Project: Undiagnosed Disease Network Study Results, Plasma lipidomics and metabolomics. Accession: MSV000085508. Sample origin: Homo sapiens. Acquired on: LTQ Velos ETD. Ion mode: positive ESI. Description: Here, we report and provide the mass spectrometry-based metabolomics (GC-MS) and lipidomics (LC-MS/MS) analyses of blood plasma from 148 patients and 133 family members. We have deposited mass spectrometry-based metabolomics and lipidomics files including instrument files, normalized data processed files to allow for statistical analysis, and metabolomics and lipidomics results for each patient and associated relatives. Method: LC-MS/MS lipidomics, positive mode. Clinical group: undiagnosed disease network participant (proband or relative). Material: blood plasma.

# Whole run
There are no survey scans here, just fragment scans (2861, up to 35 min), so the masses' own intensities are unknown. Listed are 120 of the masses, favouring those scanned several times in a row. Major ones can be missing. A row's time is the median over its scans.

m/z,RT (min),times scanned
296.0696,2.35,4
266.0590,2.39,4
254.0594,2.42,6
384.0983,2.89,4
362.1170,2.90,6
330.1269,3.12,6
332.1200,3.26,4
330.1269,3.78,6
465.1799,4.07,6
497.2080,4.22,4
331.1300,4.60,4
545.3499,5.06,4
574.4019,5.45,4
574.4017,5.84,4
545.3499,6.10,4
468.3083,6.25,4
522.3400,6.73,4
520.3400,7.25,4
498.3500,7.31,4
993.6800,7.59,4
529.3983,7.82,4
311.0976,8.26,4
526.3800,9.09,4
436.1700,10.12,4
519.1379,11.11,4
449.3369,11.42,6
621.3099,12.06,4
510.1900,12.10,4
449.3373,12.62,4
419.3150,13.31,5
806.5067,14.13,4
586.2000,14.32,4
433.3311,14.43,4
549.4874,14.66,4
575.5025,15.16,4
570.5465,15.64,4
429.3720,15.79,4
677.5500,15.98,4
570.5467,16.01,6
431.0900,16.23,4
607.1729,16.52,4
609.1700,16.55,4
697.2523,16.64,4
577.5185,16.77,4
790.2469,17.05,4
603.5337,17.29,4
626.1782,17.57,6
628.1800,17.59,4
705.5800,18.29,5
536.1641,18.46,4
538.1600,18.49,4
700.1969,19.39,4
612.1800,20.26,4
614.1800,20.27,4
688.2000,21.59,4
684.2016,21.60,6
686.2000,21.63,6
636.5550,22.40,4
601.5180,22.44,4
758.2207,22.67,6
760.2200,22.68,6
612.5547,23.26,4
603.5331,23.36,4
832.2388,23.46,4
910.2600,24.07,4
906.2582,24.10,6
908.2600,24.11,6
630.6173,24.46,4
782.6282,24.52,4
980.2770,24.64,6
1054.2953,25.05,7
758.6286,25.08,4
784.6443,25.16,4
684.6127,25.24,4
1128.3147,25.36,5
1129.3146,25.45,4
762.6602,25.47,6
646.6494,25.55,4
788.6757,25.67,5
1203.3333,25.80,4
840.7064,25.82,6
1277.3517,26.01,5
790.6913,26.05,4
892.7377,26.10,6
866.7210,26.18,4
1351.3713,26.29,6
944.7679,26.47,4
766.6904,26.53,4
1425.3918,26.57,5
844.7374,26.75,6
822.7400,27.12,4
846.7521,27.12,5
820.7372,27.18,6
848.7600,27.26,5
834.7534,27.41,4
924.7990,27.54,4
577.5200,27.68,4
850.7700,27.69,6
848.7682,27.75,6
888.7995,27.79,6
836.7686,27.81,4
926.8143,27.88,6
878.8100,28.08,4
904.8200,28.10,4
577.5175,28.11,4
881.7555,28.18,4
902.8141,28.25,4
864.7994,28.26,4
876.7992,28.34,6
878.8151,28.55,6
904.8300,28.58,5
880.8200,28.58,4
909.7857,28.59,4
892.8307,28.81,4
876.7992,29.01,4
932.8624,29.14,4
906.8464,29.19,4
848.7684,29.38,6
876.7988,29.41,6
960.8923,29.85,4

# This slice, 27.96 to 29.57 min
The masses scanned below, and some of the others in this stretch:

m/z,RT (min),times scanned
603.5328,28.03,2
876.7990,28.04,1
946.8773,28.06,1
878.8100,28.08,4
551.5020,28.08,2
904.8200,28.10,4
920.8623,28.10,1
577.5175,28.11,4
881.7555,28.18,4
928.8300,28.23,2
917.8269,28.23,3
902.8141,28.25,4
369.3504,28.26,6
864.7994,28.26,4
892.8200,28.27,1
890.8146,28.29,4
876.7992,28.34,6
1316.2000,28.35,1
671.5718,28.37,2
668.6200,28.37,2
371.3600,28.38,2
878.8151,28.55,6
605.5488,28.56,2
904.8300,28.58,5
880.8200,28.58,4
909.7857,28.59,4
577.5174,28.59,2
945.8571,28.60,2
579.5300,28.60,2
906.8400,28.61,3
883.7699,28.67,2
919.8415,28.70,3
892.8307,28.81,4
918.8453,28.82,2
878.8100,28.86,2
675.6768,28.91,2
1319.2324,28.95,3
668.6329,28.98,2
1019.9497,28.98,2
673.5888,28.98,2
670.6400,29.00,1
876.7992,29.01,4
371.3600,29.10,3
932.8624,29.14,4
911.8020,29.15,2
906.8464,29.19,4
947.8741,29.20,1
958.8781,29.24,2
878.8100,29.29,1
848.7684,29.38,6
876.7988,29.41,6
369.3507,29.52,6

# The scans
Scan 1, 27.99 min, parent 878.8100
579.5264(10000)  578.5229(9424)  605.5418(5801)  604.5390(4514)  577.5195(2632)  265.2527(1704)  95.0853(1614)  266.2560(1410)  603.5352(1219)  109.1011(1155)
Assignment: Best ion formula, uncertain: C55H106NO6+. The selected precursor is its M+2 isotope peak.

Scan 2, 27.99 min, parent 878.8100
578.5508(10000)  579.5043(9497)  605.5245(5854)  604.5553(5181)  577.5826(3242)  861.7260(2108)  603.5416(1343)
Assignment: Best ion formula, uncertain: C55H106NO6+. The selected precursor is its M+2 isotope peak.

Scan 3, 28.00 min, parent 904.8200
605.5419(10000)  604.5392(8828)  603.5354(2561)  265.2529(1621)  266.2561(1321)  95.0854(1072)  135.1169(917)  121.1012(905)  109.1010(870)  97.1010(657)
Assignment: Best ion formula, uncertain: C57H108NO6+. The selected precursor is its M+2 isotope peak.

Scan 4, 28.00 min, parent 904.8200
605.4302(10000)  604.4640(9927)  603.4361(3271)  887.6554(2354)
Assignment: Best ion formula, uncertain: C57H108NO6+. The selected precursor is its M+2 isotope peak.

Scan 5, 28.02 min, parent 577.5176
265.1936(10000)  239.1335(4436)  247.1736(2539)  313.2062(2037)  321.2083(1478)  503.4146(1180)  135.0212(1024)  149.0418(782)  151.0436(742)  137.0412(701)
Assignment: Composition C37H69O4+; not identified further. This scan alone may not settle the call.

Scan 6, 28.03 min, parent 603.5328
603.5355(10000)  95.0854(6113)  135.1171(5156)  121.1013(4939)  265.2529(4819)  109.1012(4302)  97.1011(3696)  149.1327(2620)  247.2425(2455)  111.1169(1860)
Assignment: Composition C39H71O4+; not identified further. Confidence 1.00.
Assigned peaks: 603.5355: precursor; 265.2529: C18H33O+; 247.2425: C18H31+; 149.1327: C11H17+; 135.1171: C10H15+; 121.1013: C9H13+; 111.1169: C8H15+; 109.1012: C8H13+; 97.1011: C7H13+; 95.0854: C7H11+

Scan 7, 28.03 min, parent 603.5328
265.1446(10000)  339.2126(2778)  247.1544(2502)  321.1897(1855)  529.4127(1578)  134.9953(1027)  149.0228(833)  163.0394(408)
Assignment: Likely formula C39H72O5 ([M+H-H2O]+, ion C39H71O4+). This scan alone may not settle the call. Confidence 0.90.
Assigned peaks: 265.1446: C15H21O4+; 163.0394: C9H7O3+; 149.0228: C8H5O3+

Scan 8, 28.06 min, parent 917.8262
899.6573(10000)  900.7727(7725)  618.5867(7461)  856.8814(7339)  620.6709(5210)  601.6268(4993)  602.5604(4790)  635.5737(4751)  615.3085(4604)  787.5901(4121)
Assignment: Best ion formula, uncertain: C57H109N2O6+. This scan alone may not settle the call.

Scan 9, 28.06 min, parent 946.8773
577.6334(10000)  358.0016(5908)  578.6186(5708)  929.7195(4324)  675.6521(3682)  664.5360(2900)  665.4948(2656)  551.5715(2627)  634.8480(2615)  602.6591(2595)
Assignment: Best ion formula, uncertain: C60H116NO6+.

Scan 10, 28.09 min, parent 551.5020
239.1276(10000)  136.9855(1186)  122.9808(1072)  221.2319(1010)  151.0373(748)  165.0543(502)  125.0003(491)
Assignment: Composition C35H67O4+; not identified further. This scan alone may not settle the call.

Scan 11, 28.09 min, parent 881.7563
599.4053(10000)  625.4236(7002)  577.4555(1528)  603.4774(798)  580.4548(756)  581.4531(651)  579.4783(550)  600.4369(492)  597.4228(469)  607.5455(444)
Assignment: Composition C55H102NaO6+; not identified further. This scan alone may not settle the call. Much of the strong signal is not assigned to this ion.

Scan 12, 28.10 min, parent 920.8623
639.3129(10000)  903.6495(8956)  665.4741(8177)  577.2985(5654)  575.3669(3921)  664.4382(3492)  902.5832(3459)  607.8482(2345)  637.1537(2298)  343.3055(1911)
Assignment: Best ion formula, uncertain: C58H114NO6+. Much of the strong signal is not assigned to this ion.

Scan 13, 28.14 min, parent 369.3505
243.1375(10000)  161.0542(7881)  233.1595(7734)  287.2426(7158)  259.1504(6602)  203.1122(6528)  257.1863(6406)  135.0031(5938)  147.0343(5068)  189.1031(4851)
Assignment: Composition C27H45+; not identified further. This scan alone may not settle the call. Much of the strong signal is not assigned to this ion.

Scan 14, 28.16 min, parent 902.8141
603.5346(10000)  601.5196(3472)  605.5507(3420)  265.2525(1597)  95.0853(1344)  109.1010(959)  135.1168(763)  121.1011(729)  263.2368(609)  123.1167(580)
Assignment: Lipid: TG 54:3 (C57H104O6, [M+NH4]+). Sum composition; the individual chains are not resolved.
Assigned peaks: 605.5507: C39H73O4+; 603.5346: C39H71O4+; 601.5196: C39H69O4+; 265.2525: C18H33O+; 263.2368: C18H31O+; 135.1168: C10H15+; 123.1167: C9H15+; 121.1011: C9H13+; 109.1010: C8H13+; 95.0853: C7H11+

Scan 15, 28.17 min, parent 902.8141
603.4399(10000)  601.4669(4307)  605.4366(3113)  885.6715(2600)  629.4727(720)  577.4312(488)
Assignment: Best ion formula, uncertain: C57H108NO6+. This scan alone may not settle the call. Much of the strong signal is not assigned to this ion.

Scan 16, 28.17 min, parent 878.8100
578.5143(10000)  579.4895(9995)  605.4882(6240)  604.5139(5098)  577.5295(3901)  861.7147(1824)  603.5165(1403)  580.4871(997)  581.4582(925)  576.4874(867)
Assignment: Composition C55H108NO6+; not identified further. This scan alone may not settle the call.

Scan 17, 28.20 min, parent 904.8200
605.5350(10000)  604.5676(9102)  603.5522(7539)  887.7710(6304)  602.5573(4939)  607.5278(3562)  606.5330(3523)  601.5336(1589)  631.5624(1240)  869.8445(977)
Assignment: Best ion formula, uncertain: C57H108NO6+. The selected precursor is its M+2 isotope peak.

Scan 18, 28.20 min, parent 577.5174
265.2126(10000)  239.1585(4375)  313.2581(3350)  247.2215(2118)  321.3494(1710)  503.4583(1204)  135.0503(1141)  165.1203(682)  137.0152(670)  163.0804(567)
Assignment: Best ion formula, uncertain: C37H69O4+. This scan alone may not settle the call. Much of the strong signal is not assigned to this ion.

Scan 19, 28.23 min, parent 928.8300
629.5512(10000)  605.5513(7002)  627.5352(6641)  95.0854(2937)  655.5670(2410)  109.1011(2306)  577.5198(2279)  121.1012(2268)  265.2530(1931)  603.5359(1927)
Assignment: triacylglycerol; TG 56:4; C59H106O6; [M+NH4]+. Sum composition; the individual chains are not resolved.
Assigned peaks: 655.5670: C43H75O4+; 629.5512: C41H73O4+; 627.5352: C41H71O4+; 605.5513: C39H73O4+; 603.5359: C39H71O4+; 577.5198: C37H69O4+; 265.2530: C18H33O+; 121.1012: C9H13+; 109.1011: C8H13+; 95.0854: C7H11+

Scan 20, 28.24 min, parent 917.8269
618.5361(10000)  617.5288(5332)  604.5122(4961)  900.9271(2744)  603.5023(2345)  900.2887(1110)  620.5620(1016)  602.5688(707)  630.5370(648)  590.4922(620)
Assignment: Best ion formula, uncertain: C57H109N2O6+. Another ion of the same compound would help confirm this.

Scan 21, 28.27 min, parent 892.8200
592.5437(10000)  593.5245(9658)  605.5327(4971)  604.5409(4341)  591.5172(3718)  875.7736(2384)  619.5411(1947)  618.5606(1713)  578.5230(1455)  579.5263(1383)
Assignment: Best ion formula, uncertain: C56H108NO6+. The selected precursor is its M+2 isotope peak.

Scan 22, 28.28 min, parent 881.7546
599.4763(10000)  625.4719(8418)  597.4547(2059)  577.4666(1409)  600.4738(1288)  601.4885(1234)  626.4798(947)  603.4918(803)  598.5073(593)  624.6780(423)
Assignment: Best ion formula, uncertain: C55H102NaO6+. This scan alone may not settle the call. Much of the strong signal is not assigned to this ion.

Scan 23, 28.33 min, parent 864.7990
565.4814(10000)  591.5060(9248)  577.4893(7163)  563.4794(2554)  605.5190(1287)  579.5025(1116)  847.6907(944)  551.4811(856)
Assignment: Best ion formula, uncertain: C54H106NO6+.

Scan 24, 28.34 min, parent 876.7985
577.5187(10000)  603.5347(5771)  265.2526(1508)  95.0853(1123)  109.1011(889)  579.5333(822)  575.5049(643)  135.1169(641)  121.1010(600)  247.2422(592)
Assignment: Lipid: TG 52:2 (C55H102O6, [M+NH4]+). Sum composition; the individual chains are not resolved.
Assigned peaks: 603.5347: C39H71O4+; 579.5333: C37H71O4+; 577.5187: C37H69O4+; 575.5049: C37H67O4+; 265.2526: C18H33O+; 247.2422: C18H31+; 135.1169: C10H15+; 121.1010: C9H13+; 109.1011: C8H13+; 95.0853: C7H11+

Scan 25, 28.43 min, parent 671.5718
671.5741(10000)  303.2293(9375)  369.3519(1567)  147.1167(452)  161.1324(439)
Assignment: A weak lead: CE 18:2, C45H76O2, [M+Na]+. Confidence 0.58.
Assigned peaks: 671.5741: precursor; 369.3519: C27H45+; 303.2293: C18H32NaO2+; 161.1324: C12H17+; 147.1167: C11H15+

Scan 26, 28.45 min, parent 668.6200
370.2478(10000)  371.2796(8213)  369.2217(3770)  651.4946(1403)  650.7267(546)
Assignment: Best ion formula, uncertain: C41H82NO5+. This scan alone may not settle the call. Much of the strong signal is not assigned to this ion.

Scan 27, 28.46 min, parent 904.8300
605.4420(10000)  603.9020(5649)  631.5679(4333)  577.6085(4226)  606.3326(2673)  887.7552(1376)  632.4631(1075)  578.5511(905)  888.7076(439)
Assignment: Best ion formula, uncertain: C57H110NO6+. Much of the strong signal is not assigned to this ion.

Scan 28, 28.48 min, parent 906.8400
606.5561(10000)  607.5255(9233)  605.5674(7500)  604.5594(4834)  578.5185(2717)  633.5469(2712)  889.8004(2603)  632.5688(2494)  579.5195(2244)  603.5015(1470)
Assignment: Best ion formula, uncertain: C57H110NO6+. The selected precursor is its M+2 isotope peak.

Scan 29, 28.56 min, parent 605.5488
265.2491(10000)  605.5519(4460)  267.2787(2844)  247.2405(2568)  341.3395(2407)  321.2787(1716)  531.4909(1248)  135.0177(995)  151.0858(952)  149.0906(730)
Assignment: Best ion formula, uncertain: C39H73O4+. This scan alone may not settle the call.

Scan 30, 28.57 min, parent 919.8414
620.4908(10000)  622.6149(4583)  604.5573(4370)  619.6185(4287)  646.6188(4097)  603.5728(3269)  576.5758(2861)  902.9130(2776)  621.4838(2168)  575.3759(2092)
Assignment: Best ion formula, uncertain: C57H111N2O6+. Another ion of the same compound would help confirm this.

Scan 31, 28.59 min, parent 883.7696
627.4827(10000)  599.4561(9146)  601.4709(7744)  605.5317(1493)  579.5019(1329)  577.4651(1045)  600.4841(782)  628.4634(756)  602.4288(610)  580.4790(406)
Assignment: Best ion formula, uncertain: C55H104NaO6+. This scan alone may not settle the call. Much of the strong signal is not assigned to this ion.

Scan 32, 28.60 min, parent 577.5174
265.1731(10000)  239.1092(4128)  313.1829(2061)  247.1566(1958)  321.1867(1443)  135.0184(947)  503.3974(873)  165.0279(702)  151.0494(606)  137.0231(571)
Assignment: Composition C37H69O4+; not identified further. This scan alone may not settle the call. Much of the strong signal is not assigned to this ion.

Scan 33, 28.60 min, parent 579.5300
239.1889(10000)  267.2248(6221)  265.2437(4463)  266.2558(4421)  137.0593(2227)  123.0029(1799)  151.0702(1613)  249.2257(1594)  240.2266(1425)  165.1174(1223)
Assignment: Composition C37H71O4+; not identified further. This scan alone may not settle the call. Much of the strong signal is not assigned to this ion.

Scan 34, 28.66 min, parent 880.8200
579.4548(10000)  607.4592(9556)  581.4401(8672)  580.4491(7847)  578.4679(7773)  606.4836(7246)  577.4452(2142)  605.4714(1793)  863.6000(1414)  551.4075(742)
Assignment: Best ion formula, uncertain: C55H108NO6+. The selected precursor is its M+2 isotope peak.

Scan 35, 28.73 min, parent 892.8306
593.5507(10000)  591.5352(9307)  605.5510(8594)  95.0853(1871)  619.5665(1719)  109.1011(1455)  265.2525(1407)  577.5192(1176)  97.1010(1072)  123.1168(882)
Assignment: [M+NH4]+ of TG 53:1, C56H106O6 (rule-based lipid annotation).
Assigned peaks: 619.5665: C40H75O4+; 605.5510: C39H73O4+; 593.5507: C38H73O4+; 591.5352: C38H71O4+; 577.5192: C37H69O4+; 265.2525: C18H33O+; 123.1168: C9H15+; 109.1011: C8H13+; 97.1010: C7H13+; 95.0853: C7H11+

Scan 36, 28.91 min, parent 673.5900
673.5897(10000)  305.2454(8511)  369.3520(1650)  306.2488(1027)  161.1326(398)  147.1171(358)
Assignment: Likely formula C45H78O2 ([M+Na]+, ion C45H78NaO2+). Confidence 0.97.
Assigned peaks: 673.5897: precursor; 369.3520: C27H45+; 305.2454: C18H34NaO2+; 161.1326: C12H17+; 147.1171: C11H15+

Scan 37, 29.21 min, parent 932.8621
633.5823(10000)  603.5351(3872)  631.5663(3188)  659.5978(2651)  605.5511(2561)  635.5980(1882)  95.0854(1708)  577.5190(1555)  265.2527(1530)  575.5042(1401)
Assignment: triacylglycerol; TG 56:2; C59H110O6; [M+NH4]+. Only the total of carbons and double bonds is known.
Assigned peaks: 659.5978: C43H79O4+; 635.5980: C41H79O4+; 633.5823: C41H77O4+; 631.5663: C41H75O4+; 605.5511: C39H73O4+; 603.5351: C39H71O4+; 577.5190: C37H69O4+; 575.5042: C37H67O4+; 265.2527: C18H33O+; 95.0854: C7H11+

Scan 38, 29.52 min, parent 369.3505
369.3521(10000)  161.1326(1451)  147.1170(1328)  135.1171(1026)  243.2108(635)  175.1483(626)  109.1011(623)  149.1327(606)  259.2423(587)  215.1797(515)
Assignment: Composition C27H45+; not identified further. Confidence 1.00.
Assigned peaks: 369.3521: precursor; 259.2423: C19H31+ loss of C8H14; 243.2108: C18H27+ loss of C9H18; 215.1797: C16H23+ loss of C11H22; 175.1483: C13H19+ loss of C14H26; 161.1326: C12H17+; 149.1327: C11H17+; 147.1170: C11H15+; 135.1171: C10H15+; 109.1011: C8H13+

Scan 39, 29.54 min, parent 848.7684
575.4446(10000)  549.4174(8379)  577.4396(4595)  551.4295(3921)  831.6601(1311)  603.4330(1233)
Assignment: Composition C53H102NO6+; not identified further. This scan alone may not settle the call. Much of the strong signal is not assigned to this ion.

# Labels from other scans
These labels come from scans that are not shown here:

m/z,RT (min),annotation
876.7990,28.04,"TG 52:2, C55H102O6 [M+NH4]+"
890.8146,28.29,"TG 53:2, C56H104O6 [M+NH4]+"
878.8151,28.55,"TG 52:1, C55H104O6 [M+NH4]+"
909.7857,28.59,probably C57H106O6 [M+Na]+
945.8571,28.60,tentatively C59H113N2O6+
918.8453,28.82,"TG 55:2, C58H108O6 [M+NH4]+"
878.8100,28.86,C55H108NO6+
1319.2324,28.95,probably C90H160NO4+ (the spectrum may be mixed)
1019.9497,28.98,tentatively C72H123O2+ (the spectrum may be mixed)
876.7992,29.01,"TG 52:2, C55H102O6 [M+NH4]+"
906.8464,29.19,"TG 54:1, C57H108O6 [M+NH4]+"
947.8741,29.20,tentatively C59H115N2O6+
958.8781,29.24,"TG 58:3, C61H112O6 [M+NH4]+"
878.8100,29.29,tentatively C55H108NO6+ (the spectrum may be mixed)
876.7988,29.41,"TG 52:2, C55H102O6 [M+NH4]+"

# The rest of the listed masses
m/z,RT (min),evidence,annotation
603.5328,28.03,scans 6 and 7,probably C39H72O5 [M+H-H2O]+
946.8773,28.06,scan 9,tentatively C60H116NO6+
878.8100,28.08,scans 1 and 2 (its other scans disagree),perhaps an isotope peak of C55H106NO6+
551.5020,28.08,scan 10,probably C35H67O4+
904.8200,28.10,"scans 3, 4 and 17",perhaps an isotope peak of C57H108NO6+
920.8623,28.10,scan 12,tentatively C58H114NO6+ (the spectrum may be mixed)
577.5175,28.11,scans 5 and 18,probably C37H69O4+
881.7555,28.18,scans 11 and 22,probably C55H102NaO6+ (the spectrum may be mixed)
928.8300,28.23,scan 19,"TG 56:4, C59H106O6 [M+NH4]+"
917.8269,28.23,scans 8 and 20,tentatively C57H109N2O6+
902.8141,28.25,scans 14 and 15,"TG 54:3, C57H104O6 [M+NH4]+"
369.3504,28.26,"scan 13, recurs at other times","probably C27H45+ (the spectrum may be mixed) (perhaps background, or a peak's tail)"
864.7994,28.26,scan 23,tentatively C54H106NO6+
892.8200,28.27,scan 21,perhaps an isotope peak of C56H108NO6+
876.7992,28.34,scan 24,"TG 52:2, C55H102O6 [M+NH4]+"
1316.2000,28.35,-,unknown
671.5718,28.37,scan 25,"tentatively CE 18:2, C45H76O2 [M+Na]+"
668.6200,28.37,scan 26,tentatively C41H82NO5+ (the spectrum may be mixed)
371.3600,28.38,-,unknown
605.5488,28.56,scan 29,tentatively C39H73O4+
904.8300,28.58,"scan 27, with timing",probably [M+NH4]+ of the molecule that gives 909.7857 (C57H106O6)
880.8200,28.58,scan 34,perhaps an isotope peak of C55H108NO6+
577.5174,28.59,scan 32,probably C37H69O4+ (the spectrum may be mixed)
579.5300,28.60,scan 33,probably C37H71O4+ (the spectrum may be mixed)
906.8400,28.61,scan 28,perhaps an isotope peak of C57H110NO6+
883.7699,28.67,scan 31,tentatively C55H104NaO6+ (the spectrum may be mixed)
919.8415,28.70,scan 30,tentatively C57H111N2O6+
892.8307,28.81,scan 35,"TG 53:1, C56H106O6 [M+NH4]+"
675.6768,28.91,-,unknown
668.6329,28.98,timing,probably [M+NH4]+ of the molecule that gives 673.5888 (C45H78O2)
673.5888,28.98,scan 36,probably C45H78O2 [M+Na]+
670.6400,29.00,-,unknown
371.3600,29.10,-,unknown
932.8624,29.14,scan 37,"TG 56:2, C59H110O6 [M+NH4]+"
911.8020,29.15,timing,probably [M+Na]+ of the molecule that gives 906.8464 (TG 54:1)
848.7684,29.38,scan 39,probably C53H102NO6+ (the spectrum may be mixed)
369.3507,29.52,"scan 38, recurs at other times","C27H45+ (perhaps background, or a peak's tail)"

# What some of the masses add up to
- At 28.59 min, 2 masses probably come from one molecule, C57H106O6: 909.7857 [M+Na]+ and 904.8300 [M+NH4]+.
- At 28.98 min, 2 masses probably come from one molecule, C45H78O2: 673.5888 [M+Na]+ and 668.6329 [M+NH4]+.
- At 29.19 min, 2 masses probably come from one molecule, TG 54:1 (C57H108O6): 906.8464 [M+NH4]+ and 911.8020 [M+Na]+.